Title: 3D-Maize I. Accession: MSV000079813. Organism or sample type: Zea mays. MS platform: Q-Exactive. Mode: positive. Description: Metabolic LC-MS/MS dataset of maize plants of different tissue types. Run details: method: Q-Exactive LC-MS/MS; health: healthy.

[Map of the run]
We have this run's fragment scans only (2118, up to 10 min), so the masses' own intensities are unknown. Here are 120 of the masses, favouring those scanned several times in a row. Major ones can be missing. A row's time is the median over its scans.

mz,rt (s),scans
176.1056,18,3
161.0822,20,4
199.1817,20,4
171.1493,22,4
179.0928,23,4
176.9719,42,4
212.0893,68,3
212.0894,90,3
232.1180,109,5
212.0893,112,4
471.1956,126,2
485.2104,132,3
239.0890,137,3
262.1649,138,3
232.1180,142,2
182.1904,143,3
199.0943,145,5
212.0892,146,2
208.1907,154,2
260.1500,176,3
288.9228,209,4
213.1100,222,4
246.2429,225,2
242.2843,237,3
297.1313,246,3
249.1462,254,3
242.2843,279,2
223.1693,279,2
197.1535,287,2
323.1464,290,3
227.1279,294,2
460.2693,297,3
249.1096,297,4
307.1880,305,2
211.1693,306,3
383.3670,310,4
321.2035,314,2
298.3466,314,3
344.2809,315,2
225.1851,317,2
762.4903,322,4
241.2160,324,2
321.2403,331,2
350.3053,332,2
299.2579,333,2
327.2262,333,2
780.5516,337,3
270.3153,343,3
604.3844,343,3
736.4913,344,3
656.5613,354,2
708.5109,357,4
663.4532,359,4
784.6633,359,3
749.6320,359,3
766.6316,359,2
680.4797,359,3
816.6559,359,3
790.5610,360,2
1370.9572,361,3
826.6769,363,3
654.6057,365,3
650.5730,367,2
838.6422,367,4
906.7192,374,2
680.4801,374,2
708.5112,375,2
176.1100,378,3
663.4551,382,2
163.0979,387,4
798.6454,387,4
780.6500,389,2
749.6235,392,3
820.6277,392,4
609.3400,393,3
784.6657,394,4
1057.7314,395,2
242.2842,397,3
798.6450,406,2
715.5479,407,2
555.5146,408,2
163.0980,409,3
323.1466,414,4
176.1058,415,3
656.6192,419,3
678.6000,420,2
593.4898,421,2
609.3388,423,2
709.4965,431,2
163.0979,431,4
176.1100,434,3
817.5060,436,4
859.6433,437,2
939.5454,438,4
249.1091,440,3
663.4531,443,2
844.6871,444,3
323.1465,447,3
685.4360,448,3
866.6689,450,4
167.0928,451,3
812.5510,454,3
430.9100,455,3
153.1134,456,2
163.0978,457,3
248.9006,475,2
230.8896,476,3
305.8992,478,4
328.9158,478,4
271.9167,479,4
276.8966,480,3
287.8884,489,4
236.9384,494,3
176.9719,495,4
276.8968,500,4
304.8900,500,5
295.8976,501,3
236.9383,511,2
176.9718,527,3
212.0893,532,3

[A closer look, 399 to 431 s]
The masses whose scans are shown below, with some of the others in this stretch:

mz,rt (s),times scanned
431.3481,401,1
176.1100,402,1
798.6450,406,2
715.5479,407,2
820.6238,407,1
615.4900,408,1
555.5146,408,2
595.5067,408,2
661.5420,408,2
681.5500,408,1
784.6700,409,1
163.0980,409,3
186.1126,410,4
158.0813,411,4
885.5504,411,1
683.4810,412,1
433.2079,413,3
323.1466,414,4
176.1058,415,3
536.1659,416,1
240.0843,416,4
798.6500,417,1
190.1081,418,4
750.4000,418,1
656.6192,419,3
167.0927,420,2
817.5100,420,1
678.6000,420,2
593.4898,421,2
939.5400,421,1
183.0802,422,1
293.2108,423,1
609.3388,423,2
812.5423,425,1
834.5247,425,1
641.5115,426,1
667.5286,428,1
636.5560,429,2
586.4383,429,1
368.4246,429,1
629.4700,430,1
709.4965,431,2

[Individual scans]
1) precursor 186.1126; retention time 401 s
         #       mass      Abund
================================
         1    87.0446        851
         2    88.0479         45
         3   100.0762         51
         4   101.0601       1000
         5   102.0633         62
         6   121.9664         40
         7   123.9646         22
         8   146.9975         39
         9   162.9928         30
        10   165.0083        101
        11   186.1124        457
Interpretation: The ion is C9H16NO3+.
Peaks:
  m/z 186.1124 C9H16NO3+ (precursor)
  m/z 101.0601 C5H9O2+
  m/z 100.0762 C5H10NO+
  m/z 87.0446 C4H7O2+

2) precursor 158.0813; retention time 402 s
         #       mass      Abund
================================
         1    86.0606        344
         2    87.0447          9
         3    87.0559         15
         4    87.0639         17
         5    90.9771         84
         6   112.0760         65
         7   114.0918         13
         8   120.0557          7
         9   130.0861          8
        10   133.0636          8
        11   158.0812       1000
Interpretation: The ion is C7H12NO3+.
Peaks:
  m/z 158.0812 C7H12NO3+ (precursor)
  m/z 112.0760 C6H10NO+
  m/z 86.0606 C4H8NO+

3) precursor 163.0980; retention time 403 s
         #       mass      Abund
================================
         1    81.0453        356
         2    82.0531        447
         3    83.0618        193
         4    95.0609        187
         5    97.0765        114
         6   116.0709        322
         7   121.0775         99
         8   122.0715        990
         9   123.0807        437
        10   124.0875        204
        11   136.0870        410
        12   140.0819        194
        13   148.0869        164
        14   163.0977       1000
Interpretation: The ion is C8H11N4+.
Peaks:
  m/z 163.0977 C8H11N4+ (precursor)
  m/z 136.0870 C7H10N3+
  m/z 124.0875 C6H10N3+
  m/z 122.0715 C6H8N3+
  m/z 121.0775 C7H9N2+
  m/z 97.0765 C5H9N2+
  m/z 95.0609 C5H7N2+
  m/z 81.0453 C4H5N2+

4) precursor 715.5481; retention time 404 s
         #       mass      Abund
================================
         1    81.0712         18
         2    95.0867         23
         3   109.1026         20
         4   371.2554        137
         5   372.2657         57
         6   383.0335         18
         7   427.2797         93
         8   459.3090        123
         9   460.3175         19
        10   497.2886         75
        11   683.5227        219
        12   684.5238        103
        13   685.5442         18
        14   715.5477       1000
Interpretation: Tentative composition C42H76NaO7+.
Peaks:
  m/z 715.5477 C42H76NaO7+ (precursor)
  m/z 685.5442 C41H74NaO6+
  m/z 683.5227 C41H72NaO6+
  m/z 459.3090 C26H44NaO5+
  m/z 372.2657 C22H37NaO3+•
  m/z 109.1026 C8H13+
  m/z 95.0867 C7H11+
  m/z 81.0712 C6H9+

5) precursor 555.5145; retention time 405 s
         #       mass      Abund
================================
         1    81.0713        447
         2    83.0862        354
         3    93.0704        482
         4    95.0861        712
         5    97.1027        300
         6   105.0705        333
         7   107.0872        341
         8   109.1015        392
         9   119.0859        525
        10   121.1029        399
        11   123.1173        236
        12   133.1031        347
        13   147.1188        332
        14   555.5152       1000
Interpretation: Low-mass fragments fit 123.1173 C9H15+, 119.0859 C9H11+, 109.1015 C8H13+, 105.0705 C8H9+, 95.0861 C7H11+, 93.0704 C7H9+, 83.0862 C6H11+. Tentative formulas, best first: C38H67O2+ 0.28.

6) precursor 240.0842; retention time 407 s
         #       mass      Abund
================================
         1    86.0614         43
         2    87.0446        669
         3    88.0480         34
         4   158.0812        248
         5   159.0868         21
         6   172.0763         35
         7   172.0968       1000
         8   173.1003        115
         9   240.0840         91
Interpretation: Ion C9H15NNaO5+, likely [M+Na]+ of C9H15NO5; structure open. Likely class: Carboxylic acids and derivatives. Another ion of the same compound would help confirm this.
Peaks:
  m/z 240.0840 C9H15NNaO5+ (precursor)
  m/z 172.0968 C8H14NO3+
  m/z 158.0812 C7H12NO3+
  m/z 87.0446 C4H7O2+
  m/z 86.0614 C4H8NO+

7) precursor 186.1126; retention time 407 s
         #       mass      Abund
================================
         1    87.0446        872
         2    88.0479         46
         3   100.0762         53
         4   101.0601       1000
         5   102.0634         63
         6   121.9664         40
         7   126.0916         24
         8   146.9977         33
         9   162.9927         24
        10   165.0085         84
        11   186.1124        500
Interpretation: The ion is C9H16NO3+.
Peaks:
  m/z 186.1124 C9H16NO3+ (precursor)
  m/z 101.0601 C5H9O2+
  m/z 100.0762 C5H10NO+
  m/z 87.0446 C4H7O2+

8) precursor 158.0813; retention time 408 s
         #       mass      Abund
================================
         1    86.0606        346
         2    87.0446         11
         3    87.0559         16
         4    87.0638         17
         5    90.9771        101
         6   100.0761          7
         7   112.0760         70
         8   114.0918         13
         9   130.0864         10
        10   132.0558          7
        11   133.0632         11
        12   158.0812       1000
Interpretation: The ion is C7H12NO3+.
Peaks:
  m/z 158.0812 C7H12NO3+ (precursor)
  m/z 112.0760 C6H10NO+
  m/z 86.0606 C4H8NO+

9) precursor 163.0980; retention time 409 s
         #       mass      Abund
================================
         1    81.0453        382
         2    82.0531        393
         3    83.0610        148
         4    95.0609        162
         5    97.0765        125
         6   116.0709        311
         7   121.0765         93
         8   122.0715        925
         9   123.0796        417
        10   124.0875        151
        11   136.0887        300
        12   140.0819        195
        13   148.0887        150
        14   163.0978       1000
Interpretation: The ion is C8H11N4+.
Peaks:
  m/z 163.0978 C8H11N4+ (precursor)
  m/z 124.0875 C6H10N3+
  m/z 123.0796 C6H9N3+•
  m/z 122.0715 C6H8N3+
  m/z 121.0765 C7H9N2+
  m/z 97.0765 C5H9N2+
  m/z 95.0609 C5H7N2+
  m/z 83.0610 C4H7N2+
  m/z 81.0453 C4H5N2+

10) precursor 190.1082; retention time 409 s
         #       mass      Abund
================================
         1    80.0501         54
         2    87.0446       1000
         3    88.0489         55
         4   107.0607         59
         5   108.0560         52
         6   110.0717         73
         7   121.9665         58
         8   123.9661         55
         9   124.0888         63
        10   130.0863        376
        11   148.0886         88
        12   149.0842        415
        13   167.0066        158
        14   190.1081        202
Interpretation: The ion is C8H16NO4+.
Peaks:
  m/z 190.1081 C8H16NO4+ (precursor)
  m/z 130.0863 C6H12NO2+
  m/z 87.0446 C4H7O2+
  m/z 80.0501 C5H6N+

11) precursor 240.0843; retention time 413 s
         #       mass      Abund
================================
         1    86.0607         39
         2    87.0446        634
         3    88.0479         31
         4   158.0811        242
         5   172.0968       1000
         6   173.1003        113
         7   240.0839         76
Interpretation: Ion C9H15NNaO5+, likely [M+Na]+ of C9H15NO5; structure open. Likely class: Carboxylic acids and derivatives. Another ion of the same compound would help confirm this.
Peaks:
  m/z 240.0839 C9H15NNaO5+ (precursor)
  m/z 172.0968 C8H14NO3+
  m/z 158.0811 C7H12NO3+
  m/z 87.0446 C4H7O2+

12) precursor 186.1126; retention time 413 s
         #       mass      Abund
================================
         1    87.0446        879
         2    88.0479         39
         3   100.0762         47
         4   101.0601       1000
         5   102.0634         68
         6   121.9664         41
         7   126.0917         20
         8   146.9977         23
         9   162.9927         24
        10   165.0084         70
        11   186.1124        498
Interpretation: The ion is C9H16NO3+.
Peaks:
  m/z 186.1124 C9H16NO3+ (precursor)
  m/z 101.0601 C5H9O2+
  m/z 100.0762 C5H10NO+
  m/z 87.0446 C4H7O2+

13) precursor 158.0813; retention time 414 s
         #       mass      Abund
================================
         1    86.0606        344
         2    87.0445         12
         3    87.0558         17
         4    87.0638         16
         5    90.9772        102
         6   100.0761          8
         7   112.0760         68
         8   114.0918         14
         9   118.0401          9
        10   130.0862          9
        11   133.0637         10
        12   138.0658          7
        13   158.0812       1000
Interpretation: The ion is C7H12NO3+.
Peaks:
  m/z 158.0812 C7H12NO3+ (precursor)
  m/z 114.0918 C6H12NO+
  m/z 112.0760 C6H10NO+
  m/z 86.0606 C4H8NO+

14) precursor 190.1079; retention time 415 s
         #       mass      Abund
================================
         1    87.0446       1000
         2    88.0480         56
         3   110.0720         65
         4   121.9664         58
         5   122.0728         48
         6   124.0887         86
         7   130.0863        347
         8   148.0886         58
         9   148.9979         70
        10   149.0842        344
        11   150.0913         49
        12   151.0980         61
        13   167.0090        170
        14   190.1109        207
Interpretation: The ion is C8H16NO4+.
Peaks:
  m/z 151.0980 C6H15O4+
  m/z 130.0863 C6H12NO2+
  m/z 87.0446 C4H7O2+

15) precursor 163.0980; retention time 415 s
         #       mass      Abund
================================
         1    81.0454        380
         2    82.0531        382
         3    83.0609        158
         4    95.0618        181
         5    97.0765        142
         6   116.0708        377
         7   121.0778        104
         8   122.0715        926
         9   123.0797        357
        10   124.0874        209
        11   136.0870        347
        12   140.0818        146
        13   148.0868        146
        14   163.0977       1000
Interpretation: The ion is C8H11N4+.
Peaks:
  m/z 163.0977 C8H11N4+ (precursor)
  m/z 136.0870 C7H10N3+
  m/z 124.0874 C6H10N3+
  m/z 123.0797 C6H9N3+•
  m/z 122.0715 C6H8N3+
  m/z 97.0765 C5H9N2+
  m/z 95.0618 C5H7N2+
  m/z 83.0609 C4H7N2+
  m/z 81.0454 C4H5N2+

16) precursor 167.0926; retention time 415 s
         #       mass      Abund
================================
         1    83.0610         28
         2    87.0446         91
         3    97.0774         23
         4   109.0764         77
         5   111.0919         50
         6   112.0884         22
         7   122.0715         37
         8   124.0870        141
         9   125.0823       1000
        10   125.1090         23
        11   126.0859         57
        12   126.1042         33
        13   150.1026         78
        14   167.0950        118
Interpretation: Ion C7H11N4O+, likely [M+H]+ of C7H10N4O; structure open. Likely class: Organonitrogen compounds.
Peaks:
  m/z 167.0950 C7H11N4O+ (precursor)
  m/z 125.0823 C5H9N4+
  m/z 124.0870 C6H10N3+
  m/z 111.0919 C6H11N2+
  m/z 109.0764 C6H9N2+
Ranked candidates for C7H10N4O [M+H]+:
  CC(=O)Nc1nc(C)nc(C)n1 (in silico) 0.06
  CC(=O)Nc1nnc(C)c(C)n1 (in silico) 0.05
  N-[6-(methylamino)pyrimidin-4-yl]acetamide, CNc1cc(NC(C)=O)ncn1 0.04
  other 0.85

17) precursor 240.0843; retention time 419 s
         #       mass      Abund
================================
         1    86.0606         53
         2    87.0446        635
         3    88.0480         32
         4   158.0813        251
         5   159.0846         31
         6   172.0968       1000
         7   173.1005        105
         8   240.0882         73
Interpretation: Ion C9H15NNaO5+, likely [M+Na]+ of C9H15NO5; structure open. Likely class: Carboxylic acids and derivatives. Another ion of the same compound would help confirm this.
Peaks:
  m/z 240.0882 C9H15NNaO5+ (precursor)
  m/z 172.0968 C8H14NO3+
  m/z 158.0813 C7H12NO3+
  m/z 87.0446 C4H7O2+
  m/z 86.0606 C4H8NO+

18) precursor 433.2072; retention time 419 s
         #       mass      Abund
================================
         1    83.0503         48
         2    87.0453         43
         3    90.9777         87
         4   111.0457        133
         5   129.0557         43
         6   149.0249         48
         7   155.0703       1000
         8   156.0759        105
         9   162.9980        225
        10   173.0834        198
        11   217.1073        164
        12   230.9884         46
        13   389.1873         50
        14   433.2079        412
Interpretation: The ion is C20H33O10+. Another ion of the same compound would help confirm this.
Peaks:
  m/z 433.2079 C20H33O10+ (precursor)
  m/z 217.1073 C10H17O5+
  m/z 155.0703 C8H11O3+
  m/z 149.0249 C8H5O3+
  m/z 129.0557 C6H9O3+
  m/z 87.0453 C4H7O2+
  m/z 83.0503 C5H7O+

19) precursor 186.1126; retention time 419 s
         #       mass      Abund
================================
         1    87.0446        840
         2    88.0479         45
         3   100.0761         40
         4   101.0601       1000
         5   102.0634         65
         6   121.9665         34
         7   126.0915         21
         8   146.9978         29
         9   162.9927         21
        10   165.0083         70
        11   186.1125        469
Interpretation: The ion is C9H16NO3+.
Peaks:
  m/z 186.1125 C9H16NO3+ (precursor)
  m/z 101.0601 C5H9O2+
  m/z 100.0761 C5H10NO+
  m/z 87.0446 C4H7O2+

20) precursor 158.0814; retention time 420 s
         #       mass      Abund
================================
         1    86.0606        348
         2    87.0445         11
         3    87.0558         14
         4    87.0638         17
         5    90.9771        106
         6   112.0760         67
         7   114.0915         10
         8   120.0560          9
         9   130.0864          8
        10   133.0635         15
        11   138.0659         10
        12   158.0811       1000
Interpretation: The ion is C7H12NO3+.
Peaks:
  m/z 158.0811 C7H12NO3+ (precursor)
  m/z 112.0760 C6H10NO+
  m/z 86.0606 C4H8NO+

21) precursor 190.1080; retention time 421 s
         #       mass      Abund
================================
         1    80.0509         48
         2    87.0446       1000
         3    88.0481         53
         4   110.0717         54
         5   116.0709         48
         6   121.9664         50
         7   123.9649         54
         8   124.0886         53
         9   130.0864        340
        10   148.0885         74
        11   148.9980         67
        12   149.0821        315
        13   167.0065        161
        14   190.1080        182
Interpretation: The ion is C8H16NO4+.
Peaks:
  m/z 190.1080 C8H16NO4+ (precursor)
  m/z 149.0821 C6H13O4+
  m/z 130.0864 C6H12NO2+
  m/z 116.0709 C5H10NO2+
  m/z 87.0446 C4H7O2+

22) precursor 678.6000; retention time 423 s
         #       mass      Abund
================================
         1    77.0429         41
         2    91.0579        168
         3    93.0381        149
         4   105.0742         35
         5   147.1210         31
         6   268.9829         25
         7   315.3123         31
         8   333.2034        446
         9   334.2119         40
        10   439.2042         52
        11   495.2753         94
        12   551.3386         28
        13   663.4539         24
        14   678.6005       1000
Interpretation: The ion is C40H81NNaO5+. Another ion of the same compound would help confirm this.

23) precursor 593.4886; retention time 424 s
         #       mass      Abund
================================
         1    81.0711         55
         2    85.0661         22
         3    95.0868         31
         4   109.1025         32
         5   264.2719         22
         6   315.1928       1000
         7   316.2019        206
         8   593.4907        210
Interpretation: Tentative formulas, best first: C35H65N2O5+ 0.36.

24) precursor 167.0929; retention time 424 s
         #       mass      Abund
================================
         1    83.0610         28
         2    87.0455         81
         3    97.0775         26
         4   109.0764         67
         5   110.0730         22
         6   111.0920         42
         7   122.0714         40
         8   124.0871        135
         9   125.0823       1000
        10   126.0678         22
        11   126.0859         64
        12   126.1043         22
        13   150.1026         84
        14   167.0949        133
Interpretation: Ion C7H11N4O+, likely [M+H]+ of C7H10N4O; structure open. Likely class: Organonitrogen compounds.
Peaks:
  m/z 167.0949 C7H11N4O+ (precursor)
  m/z 125.0823 C5H9N4+
  m/z 124.0871 C6H10N3+
  m/z 111.0920 C6H11N2+
  m/z 109.0764 C6H9N2+
Ranked candidates for C7H10N4O [M+H]+:
  CC(=O)Nc1nc(C)nc(C)n1 (in silico) 0.06
  CC(=O)Nc1nnc(C)c(C)n1 (in silico) 0.05
  N-[6-(methylamino)pyrimidin-4-yl]acetamide, CNc1cc(NC(C)=O)ncn1 0.04
  other 0.85

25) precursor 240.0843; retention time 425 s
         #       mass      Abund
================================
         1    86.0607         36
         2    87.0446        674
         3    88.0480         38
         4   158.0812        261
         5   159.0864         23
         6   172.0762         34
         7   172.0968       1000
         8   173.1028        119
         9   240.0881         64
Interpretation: Ion C9H15NNaO5+, likely [M+Na]+ of C9H15NO5; structure open. Likely class: Carboxylic acids and derivatives. Another ion of the same compound would help confirm this.
Peaks:
  m/z 240.0881 C9H15NNaO5+ (precursor)
  m/z 172.0968 C8H14NO3+
  m/z 158.0812 C7H12NO3+
  m/z 87.0446 C4H7O2+

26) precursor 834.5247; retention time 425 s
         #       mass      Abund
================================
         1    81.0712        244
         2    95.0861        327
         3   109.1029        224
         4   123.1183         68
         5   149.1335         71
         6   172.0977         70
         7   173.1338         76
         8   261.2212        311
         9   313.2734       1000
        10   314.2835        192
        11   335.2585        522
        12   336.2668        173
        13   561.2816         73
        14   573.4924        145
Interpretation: Low-mass fragments fit 173.1338 C13H17+, 172.0977 C8H14NO3+, 149.1335 C11H17+, 95.0861 C7H11+.

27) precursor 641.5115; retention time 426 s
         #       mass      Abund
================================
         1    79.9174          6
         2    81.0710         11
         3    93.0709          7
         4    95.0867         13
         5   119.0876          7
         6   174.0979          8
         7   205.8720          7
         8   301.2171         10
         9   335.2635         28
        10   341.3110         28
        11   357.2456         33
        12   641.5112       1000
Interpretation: The ion is C39H70NaO5+. Another ion of the same compound would help confirm this.

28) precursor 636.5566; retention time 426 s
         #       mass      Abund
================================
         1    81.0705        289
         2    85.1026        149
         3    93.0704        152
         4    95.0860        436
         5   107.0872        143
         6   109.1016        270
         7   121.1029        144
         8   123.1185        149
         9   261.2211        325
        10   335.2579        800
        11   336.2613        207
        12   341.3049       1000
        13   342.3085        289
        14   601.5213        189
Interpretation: diacylglycerol; DG 18:0_18:3; C39H70O5; [M+NH4]+.
Peaks:
  m/z 601.5213 C39H69O4+
  m/z 341.3049 C21H41O3+
  m/z 109.1016 C8H13+
  m/z 95.0860 C7H11+
  m/z 93.0704 C7H9+
  m/z 81.0705 C6H9+

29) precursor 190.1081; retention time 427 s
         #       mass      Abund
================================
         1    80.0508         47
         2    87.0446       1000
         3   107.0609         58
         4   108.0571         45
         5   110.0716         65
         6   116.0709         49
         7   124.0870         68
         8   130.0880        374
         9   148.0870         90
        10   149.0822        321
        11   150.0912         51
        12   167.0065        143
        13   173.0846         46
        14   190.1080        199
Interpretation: The ion is C8H16NO4+.
Peaks:
  m/z 190.1080 C8H16NO4+ (precursor)
  m/z 149.0822 C6H13O4+
  m/z 116.0709 C5H10NO2+
  m/z 87.0446 C4H7O2+
  m/z 80.0508 C5H6N+

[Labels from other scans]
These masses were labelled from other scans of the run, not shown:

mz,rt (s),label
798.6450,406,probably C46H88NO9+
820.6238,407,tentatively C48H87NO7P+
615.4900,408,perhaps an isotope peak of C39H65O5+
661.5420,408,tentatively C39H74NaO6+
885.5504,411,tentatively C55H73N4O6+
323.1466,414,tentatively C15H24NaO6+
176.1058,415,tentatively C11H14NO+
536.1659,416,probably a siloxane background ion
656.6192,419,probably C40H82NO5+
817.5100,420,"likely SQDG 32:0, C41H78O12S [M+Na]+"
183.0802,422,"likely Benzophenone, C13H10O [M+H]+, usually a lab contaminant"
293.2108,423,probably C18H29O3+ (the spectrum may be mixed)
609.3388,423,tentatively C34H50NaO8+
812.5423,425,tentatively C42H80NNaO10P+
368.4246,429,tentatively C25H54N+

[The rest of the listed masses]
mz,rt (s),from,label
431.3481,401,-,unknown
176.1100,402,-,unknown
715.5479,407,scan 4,tentatively C42H76NaO7+
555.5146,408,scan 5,unknown
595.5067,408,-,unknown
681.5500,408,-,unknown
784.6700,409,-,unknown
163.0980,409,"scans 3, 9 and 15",C8H11N4+
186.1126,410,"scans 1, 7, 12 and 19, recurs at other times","C9H16NO3+ (perhaps background, or a peak's tail)"
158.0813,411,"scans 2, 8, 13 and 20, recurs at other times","C7H12NO3+ (perhaps background, or a peak's tail)"
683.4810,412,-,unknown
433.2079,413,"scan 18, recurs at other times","probably C20H33O10+ (perhaps background, or a peak's tail)"
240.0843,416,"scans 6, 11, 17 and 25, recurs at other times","probably C9H15NO5 [M+Na]+ (perhaps background, or a peak's tail)"
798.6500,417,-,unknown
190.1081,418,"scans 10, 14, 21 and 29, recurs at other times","C8H16NO4+ (perhaps background, or a peak's tail)"
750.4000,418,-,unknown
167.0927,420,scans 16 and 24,probably C7H10N4O [M+H]+
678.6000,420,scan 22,probably C40H81NNaO5+
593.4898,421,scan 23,unknown
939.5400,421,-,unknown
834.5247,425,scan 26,unknown
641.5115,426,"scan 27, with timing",probably [M+Na]+ of the molecule that gives 636.5560 (DG 18:0_18:3)
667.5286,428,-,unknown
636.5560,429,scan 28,"DG 18:0_18:3, C39H70O5 [M+NH4]+"
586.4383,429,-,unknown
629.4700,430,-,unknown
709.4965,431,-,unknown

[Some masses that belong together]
- At 429 s, 2 masses probably come from one molecule, DG 18:0_18:3 (C39H70O5): 636.5560 [M+NH4]+ and 641.5115 [M+Na]+.